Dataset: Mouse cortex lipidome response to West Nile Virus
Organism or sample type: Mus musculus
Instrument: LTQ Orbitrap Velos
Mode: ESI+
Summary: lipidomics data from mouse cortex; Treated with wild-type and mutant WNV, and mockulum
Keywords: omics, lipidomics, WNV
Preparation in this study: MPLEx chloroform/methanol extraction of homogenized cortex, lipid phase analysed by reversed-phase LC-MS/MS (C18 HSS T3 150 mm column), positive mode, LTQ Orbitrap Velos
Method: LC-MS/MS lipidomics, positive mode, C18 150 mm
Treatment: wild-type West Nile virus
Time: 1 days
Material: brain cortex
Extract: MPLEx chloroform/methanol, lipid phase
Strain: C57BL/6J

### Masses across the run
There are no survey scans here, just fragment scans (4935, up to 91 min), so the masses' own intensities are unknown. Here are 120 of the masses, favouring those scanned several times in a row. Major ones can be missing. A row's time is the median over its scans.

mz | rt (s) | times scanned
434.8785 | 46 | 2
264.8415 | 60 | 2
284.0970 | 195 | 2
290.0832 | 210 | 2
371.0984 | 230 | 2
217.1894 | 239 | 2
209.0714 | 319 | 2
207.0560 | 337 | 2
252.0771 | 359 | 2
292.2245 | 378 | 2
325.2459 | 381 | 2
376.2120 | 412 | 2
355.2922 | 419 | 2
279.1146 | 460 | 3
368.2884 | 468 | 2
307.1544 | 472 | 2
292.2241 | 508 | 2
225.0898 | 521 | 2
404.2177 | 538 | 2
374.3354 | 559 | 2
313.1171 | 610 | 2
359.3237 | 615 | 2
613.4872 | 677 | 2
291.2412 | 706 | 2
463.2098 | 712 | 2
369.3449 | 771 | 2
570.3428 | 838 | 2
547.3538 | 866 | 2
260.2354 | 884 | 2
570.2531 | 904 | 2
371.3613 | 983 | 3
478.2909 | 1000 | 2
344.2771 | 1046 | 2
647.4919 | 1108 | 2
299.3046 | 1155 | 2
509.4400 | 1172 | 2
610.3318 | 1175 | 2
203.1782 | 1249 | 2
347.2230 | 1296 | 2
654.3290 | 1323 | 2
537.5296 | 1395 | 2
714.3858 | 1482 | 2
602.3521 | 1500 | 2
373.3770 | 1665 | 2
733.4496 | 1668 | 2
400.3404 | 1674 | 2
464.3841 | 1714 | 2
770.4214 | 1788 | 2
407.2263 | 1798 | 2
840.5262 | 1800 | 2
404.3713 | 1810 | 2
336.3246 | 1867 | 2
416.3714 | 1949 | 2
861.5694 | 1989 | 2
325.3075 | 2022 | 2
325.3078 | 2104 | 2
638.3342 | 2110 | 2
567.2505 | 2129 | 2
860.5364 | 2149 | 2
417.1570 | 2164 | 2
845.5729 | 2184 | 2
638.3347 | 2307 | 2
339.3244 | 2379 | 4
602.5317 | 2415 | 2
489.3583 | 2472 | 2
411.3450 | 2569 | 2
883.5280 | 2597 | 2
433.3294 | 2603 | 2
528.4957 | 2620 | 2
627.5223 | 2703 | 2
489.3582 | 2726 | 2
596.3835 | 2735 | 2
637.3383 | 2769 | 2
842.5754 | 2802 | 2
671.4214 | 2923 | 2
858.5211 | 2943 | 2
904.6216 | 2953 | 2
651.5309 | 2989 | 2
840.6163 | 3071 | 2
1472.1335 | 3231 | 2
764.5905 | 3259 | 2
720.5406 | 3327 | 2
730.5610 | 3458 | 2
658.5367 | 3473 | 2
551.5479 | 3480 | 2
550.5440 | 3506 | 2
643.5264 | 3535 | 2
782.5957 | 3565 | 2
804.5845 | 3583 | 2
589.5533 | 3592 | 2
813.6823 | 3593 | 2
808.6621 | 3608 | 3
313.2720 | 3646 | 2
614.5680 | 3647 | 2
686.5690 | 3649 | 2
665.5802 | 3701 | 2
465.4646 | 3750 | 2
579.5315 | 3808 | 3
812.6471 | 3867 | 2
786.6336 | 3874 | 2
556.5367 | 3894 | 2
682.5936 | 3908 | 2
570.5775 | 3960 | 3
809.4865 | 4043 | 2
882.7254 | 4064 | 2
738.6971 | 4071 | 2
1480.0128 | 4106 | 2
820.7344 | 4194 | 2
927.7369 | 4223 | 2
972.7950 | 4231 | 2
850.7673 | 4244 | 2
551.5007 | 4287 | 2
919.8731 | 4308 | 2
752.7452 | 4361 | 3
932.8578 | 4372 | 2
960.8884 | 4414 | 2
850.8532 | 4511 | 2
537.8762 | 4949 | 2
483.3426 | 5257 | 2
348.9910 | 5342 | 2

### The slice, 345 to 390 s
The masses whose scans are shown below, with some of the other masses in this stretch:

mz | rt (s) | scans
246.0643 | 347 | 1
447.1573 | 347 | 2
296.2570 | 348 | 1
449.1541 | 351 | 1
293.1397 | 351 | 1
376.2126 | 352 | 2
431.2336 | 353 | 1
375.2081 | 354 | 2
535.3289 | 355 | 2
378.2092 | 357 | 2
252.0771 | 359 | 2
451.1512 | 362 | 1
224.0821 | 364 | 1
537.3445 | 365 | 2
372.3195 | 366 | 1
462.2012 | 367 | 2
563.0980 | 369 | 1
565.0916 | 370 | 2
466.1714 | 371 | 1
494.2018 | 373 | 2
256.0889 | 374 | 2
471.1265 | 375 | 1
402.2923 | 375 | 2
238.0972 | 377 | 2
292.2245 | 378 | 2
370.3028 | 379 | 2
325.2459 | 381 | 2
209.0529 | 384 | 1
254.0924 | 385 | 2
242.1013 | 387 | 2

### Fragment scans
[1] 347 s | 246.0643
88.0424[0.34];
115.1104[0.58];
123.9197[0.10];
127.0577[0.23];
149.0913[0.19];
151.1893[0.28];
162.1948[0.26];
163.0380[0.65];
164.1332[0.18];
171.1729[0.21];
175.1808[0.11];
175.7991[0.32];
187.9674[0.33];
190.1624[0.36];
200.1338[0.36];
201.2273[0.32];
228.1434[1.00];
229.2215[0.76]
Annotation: Composition C12H14ClNNaO+; not identified further. Another ion of the same compound would help confirm this. Some main peaks are unassigned, so the spectrum may be mixed.

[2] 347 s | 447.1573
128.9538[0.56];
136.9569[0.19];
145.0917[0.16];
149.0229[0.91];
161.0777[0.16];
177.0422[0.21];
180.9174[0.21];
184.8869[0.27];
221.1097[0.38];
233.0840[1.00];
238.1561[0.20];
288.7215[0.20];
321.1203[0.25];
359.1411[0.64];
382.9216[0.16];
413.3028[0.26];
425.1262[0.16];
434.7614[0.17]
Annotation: Tentative composition C24H29Cl2N2O2+. Another ion of the same compound would help confirm this.

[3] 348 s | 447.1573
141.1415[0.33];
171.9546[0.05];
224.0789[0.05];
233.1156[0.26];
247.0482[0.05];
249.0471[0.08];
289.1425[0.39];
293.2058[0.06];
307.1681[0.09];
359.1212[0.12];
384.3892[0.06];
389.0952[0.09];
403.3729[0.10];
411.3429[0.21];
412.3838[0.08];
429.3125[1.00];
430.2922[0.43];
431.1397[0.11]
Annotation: Tentative composition C24H29Cl2N2O2+. Another ion of the same compound would help confirm this.

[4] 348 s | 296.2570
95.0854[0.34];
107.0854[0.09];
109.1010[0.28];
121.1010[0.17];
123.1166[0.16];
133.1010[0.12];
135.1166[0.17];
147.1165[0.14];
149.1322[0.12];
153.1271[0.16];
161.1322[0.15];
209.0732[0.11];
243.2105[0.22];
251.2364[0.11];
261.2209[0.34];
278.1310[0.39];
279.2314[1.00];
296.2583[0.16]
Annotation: Composition C18H34NO2+; not identified further.
Fragment ions:
  95.0854 C7H11+
  107.0854 C8H11+
  109.1010 C8H13+
  121.1010 C9H13+
  123.1166 C9H15+
  133.1010 C10H13+
  135.1166 C10H15+
  147.1165 C11H15+
  149.1322 C11H17+
  153.1271 C10H17O+
  161.1322 C12H17+
  243.2105 C18H27+
  251.2364 C17H31O+
  261.2209 C18H29O+
  279.2314 C18H31O2+
  296.2583 C18H34NO2+ (precursor)

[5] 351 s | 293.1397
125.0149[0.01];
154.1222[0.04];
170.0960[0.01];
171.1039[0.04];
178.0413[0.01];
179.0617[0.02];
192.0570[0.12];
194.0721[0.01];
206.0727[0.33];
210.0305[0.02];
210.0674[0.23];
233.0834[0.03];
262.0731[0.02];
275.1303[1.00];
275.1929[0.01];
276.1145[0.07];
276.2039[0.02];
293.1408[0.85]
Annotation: Likely formula C16H21ClN2O ([M+H]+, ion C16H22ClN2O+).
Fragment ions:
  192.0570 C11H11ClN+
  206.0727 C12H13ClN+
  210.0674 C11H13ClNO+
  275.1303 C16H20ClN2+
  276.1145 C16H19ClNO+
  293.1408 C16H22ClN2O+ (precursor)

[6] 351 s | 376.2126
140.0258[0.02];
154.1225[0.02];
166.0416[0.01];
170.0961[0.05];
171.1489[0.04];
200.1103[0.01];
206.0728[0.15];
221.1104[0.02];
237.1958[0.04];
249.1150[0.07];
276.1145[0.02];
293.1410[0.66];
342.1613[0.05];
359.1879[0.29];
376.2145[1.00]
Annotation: Likely formula C21H30ClN3O ([M+H]+, ion C21H31ClN3O+).
Fragment ions:
  170.0961 C12H12N+
  171.1489 C9H19N2O+
  206.0728 C12H13ClN+
  237.1958 C14H25N2O+
  249.1150 C14H18ClN2+
  293.1410 C16H22ClN2O+
  359.1879 C21H28ClN2O+
  376.2145 C21H31ClN3O+ (precursor)

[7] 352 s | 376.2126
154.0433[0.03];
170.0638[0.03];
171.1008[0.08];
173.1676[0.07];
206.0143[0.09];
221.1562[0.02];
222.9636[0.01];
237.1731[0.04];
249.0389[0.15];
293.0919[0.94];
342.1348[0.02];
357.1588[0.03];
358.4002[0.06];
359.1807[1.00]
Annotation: Tentative composition C21H31ClN3O+. This scan alone may not settle the call.

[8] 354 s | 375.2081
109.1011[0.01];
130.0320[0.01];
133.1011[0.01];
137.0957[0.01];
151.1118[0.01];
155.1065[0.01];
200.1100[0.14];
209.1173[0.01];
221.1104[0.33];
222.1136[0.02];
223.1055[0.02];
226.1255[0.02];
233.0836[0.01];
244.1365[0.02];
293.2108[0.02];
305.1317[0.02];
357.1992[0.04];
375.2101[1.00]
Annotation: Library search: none. Tentative formulas, best first: C21H31N2O2S+ 0.38. Losses from the precursor: H2O to 357.1992.

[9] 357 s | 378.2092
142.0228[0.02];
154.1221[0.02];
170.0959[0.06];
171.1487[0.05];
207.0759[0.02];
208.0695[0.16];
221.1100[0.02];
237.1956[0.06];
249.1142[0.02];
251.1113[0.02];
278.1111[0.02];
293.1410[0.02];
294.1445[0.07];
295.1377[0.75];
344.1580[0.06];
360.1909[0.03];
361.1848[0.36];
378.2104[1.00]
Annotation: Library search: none. No formula scored well. Losses from the precursor: NH3 to 361.1848. Low-mass fragments fit 170.0959 C12H12N+.

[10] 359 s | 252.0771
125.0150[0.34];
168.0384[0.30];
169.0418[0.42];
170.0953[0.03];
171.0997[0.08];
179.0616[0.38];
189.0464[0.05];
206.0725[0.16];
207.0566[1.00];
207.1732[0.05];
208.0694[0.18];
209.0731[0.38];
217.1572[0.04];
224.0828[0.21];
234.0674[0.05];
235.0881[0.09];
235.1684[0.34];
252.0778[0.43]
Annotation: Likely formula C13H14ClNO2 ([M+H]+, ion C13H15ClNO2+). This scan alone may not settle the call.
Fragment ions:
  125.0150 C7H6Cl+
  169.0418 C9H10ClO+
  179.0616 C11H12Cl+
  189.0464 C12H10Cl+
  206.0725 C12H13ClN+
  207.0566 C12H12ClO+
  209.0731 C12H14ClO+
  224.0828 C12H15ClNO+
  234.0674 C13H13ClNO+
  252.0778 C13H15ClNO2+ (precursor)
Candidates for C13H14ClNO2 [M+H]+, with the chance of each:
  N-[(1S)-1-(2-chlorophenyl)-2-oxocyclohexyl]formamide, O=CNC1(c2ccccc2Cl)CCCCC1=O (in silico) 0.16
  something else 0.84

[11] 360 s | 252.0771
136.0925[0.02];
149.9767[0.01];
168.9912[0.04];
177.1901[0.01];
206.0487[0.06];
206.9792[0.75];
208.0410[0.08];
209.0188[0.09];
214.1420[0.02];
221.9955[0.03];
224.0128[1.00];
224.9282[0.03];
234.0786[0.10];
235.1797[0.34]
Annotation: Composition C13H15ClNO2+; not identified further. This scan alone may not settle the call. Some main peaks are unassigned, so the spectrum may be mixed.

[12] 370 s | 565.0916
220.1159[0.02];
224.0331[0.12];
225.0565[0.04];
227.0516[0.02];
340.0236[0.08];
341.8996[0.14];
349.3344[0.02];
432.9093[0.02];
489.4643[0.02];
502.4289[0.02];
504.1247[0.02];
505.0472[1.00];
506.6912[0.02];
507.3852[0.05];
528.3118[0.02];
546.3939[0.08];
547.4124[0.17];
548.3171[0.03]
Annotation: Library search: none. Tentative formulas, best first: C15H27N4O15P2+ 0.15.

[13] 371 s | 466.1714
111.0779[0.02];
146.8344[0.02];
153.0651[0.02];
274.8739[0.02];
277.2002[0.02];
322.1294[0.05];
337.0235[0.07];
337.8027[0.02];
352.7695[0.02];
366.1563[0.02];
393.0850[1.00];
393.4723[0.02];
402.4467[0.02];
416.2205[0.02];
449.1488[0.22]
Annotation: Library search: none. Tentative formulas, best first: C28H24N3O4+ 0.44.

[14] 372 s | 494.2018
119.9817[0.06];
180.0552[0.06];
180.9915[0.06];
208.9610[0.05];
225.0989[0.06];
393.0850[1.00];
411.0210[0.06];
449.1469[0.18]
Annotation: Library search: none. Tentative formulas, best first: C19H39NNaO8P2+ 0.19. Losses from the precursor: C2H7N to 449.1469.

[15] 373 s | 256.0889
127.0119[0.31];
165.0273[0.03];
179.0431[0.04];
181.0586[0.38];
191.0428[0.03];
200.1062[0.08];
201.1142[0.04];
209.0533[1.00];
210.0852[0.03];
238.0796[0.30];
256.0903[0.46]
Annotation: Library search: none. Tentative formulas, best first: C8H15N3NaO5+ 0.32. Losses from the precursor: H2O to 238.0796, C2H5NO2 to 181.0586.

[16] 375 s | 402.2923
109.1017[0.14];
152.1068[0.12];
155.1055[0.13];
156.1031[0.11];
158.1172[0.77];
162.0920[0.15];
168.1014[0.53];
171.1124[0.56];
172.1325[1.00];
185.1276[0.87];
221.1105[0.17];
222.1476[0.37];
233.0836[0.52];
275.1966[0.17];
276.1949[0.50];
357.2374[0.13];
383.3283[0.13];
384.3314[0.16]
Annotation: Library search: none. No formula scored well. Low-mass fragments fit 158.1172 C8H16NO2+, 152.1068 C9H14NO+, 109.1017 C8H13+.

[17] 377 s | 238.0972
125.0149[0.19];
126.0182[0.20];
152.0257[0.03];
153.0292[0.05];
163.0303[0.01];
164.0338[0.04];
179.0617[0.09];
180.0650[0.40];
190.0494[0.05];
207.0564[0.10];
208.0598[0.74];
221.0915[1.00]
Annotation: Composition C13H17ClNO+; not identified further. Some main peaks are unassigned, so the spectrum may be mixed.

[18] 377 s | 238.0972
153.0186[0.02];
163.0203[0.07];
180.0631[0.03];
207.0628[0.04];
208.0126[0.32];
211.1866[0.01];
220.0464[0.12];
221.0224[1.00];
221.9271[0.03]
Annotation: Composition C13H17ClNO+; not identified further. This scan alone may not settle the call. Some main peaks are unassigned, so the spectrum may be mixed.

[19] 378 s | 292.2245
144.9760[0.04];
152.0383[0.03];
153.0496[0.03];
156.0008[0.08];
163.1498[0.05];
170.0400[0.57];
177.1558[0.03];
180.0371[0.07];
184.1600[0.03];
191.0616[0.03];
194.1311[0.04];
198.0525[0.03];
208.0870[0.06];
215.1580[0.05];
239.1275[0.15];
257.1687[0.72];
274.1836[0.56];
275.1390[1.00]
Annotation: Tentative composition C18H30NO2+. This scan alone may not settle the call. Some main peaks are unassigned, so the spectrum may be mixed.

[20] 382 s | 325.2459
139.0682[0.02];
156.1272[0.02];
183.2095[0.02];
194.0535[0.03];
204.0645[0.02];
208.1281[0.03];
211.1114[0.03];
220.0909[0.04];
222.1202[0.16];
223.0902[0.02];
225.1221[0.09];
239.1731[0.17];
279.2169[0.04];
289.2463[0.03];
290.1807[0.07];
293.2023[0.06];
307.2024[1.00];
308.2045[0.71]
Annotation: Composition C18H33N2O3+; not identified further. This scan alone may not settle the call. Some main peaks are unassigned, so the spectrum may be mixed.

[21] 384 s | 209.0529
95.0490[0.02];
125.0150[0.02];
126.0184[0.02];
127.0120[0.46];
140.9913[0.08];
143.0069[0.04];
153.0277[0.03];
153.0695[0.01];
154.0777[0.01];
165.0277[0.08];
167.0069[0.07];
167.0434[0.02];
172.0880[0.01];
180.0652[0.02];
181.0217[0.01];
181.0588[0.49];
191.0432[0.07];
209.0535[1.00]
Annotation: Level 4: C9H12ClF2O+.
Fragment ions:
  95.0490 C6H7O+
  127.0120 C4H6ClF2+
  140.9913 C4H4ClF2O+
  143.0069 C4H6ClF2O+
  153.0277 C6H8ClF2+
  165.0277 C7H8ClF2+
  167.0069 C6H6ClF2O+
  167.0434 C7H10ClF2+
  181.0588 C8H12ClF2+
  191.0432 C9H10ClF2+
  209.0535 C9H12ClF2O+ (precursor)

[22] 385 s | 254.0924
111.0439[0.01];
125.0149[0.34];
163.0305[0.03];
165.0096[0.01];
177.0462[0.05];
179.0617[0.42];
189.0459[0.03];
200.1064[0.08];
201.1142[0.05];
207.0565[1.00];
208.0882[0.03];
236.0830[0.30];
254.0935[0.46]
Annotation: [M+H]+ of C13H16ClNO2; best candidate, uncertain: 2-(2-chlorophenyl)-2-[hydroxy(methyl)amino]cyclohexan-1-one, CN(O)C1(c2ccccc2Cl)CCCCC1=O. Class: Benzene and substituted derivatives.
Fragment ions:
  125.0149 C7H6Cl+
  177.0462 C11H10Cl+
  179.0617 C11H12Cl+
  200.1064 C13H14NO+
  207.0565 C12H12ClO+
  236.0830 C13H15ClNO+
  254.0935 C13H17ClNO2+ (precursor)
Candidates for C13H16ClNO2 [M+H]+, with the chance of each:
  2-(2-chlorophenyl)-2-[hydroxy(methyl)amino]cyclohexan-1-one, CN(O)C1(c2ccccc2Cl)CCCCC1=O 0.56
  Cyclohexanone, 2-(2-chlorophenyl)-6-hydroxy-2-(methylamino), CNC1(c2ccccc2Cl)CCCC(O)C1=O 0.14
  something else 0.30

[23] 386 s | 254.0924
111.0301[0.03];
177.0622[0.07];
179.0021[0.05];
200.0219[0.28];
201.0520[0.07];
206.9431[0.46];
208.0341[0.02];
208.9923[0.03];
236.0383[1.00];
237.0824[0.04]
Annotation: Composition C13H17ClNO2+; not identified further. This scan alone may not settle the call. Some main peaks are unassigned, so the spectrum may be mixed.

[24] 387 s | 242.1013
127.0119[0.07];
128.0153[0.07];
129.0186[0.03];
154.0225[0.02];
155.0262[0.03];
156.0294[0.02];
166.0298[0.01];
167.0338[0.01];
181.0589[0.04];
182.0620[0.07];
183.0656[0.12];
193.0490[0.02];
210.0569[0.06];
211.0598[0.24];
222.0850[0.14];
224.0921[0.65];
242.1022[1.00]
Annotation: Tentative composition C11H16NO5+. This scan alone may not settle the call.
Fragment ions:
  183.0656 C9H11O4+
  211.0598 C10H11O5+
  224.0921 C11H14NO4+
  242.1022 C11H16NO5+ (precursor)

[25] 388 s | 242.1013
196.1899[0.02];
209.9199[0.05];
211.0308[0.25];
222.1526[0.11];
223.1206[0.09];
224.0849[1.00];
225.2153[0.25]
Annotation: Tentative composition C11H16NO5+. This scan alone may not settle the call. Some main peaks are unassigned, so the spectrum may be mixed.

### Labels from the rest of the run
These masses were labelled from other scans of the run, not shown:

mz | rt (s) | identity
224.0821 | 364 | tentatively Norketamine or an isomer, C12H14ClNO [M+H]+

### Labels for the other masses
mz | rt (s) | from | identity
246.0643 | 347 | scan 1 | probably C12H14ClNNaO+ (the spectrum may be mixed)
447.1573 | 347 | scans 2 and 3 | tentatively C24H29Cl2N2O2+
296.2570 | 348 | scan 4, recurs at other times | C18H34NO2+ (perhaps background, or a peak's tail)
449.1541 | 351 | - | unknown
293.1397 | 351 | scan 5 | probably C16H21ClN2O [M+H]+
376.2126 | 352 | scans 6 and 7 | probably C21H30ClN3O [M+H]+
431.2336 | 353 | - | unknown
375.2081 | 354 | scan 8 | unknown
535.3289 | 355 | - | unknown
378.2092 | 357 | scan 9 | unknown
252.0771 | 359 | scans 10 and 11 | probably C13H14ClNO2 [M+H]+
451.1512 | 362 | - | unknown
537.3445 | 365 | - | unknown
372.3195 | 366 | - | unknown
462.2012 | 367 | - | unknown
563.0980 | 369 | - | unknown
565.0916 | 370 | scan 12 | unknown
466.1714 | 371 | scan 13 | unknown
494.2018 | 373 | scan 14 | unknown
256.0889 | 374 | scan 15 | unknown
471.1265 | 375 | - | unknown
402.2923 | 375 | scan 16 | unknown
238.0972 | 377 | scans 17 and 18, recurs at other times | probably C13H17ClNO+ (the spectrum may be mixed) (perhaps background, or a peak's tail)
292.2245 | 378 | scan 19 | tentatively C18H30NO2+ (the spectrum may be mixed)
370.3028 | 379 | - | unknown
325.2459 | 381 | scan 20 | probably C18H33N2O3+ (the spectrum may be mixed)
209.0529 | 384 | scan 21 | C9H12ClF2O+
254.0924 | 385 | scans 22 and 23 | tentatively 2-(2-chlorophenyl)-2-[hydroxy(methyl)amino]cyclohexan-1-one, C13H16ClNO2 [M+H]+
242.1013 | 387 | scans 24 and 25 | tentatively C11H16NO5+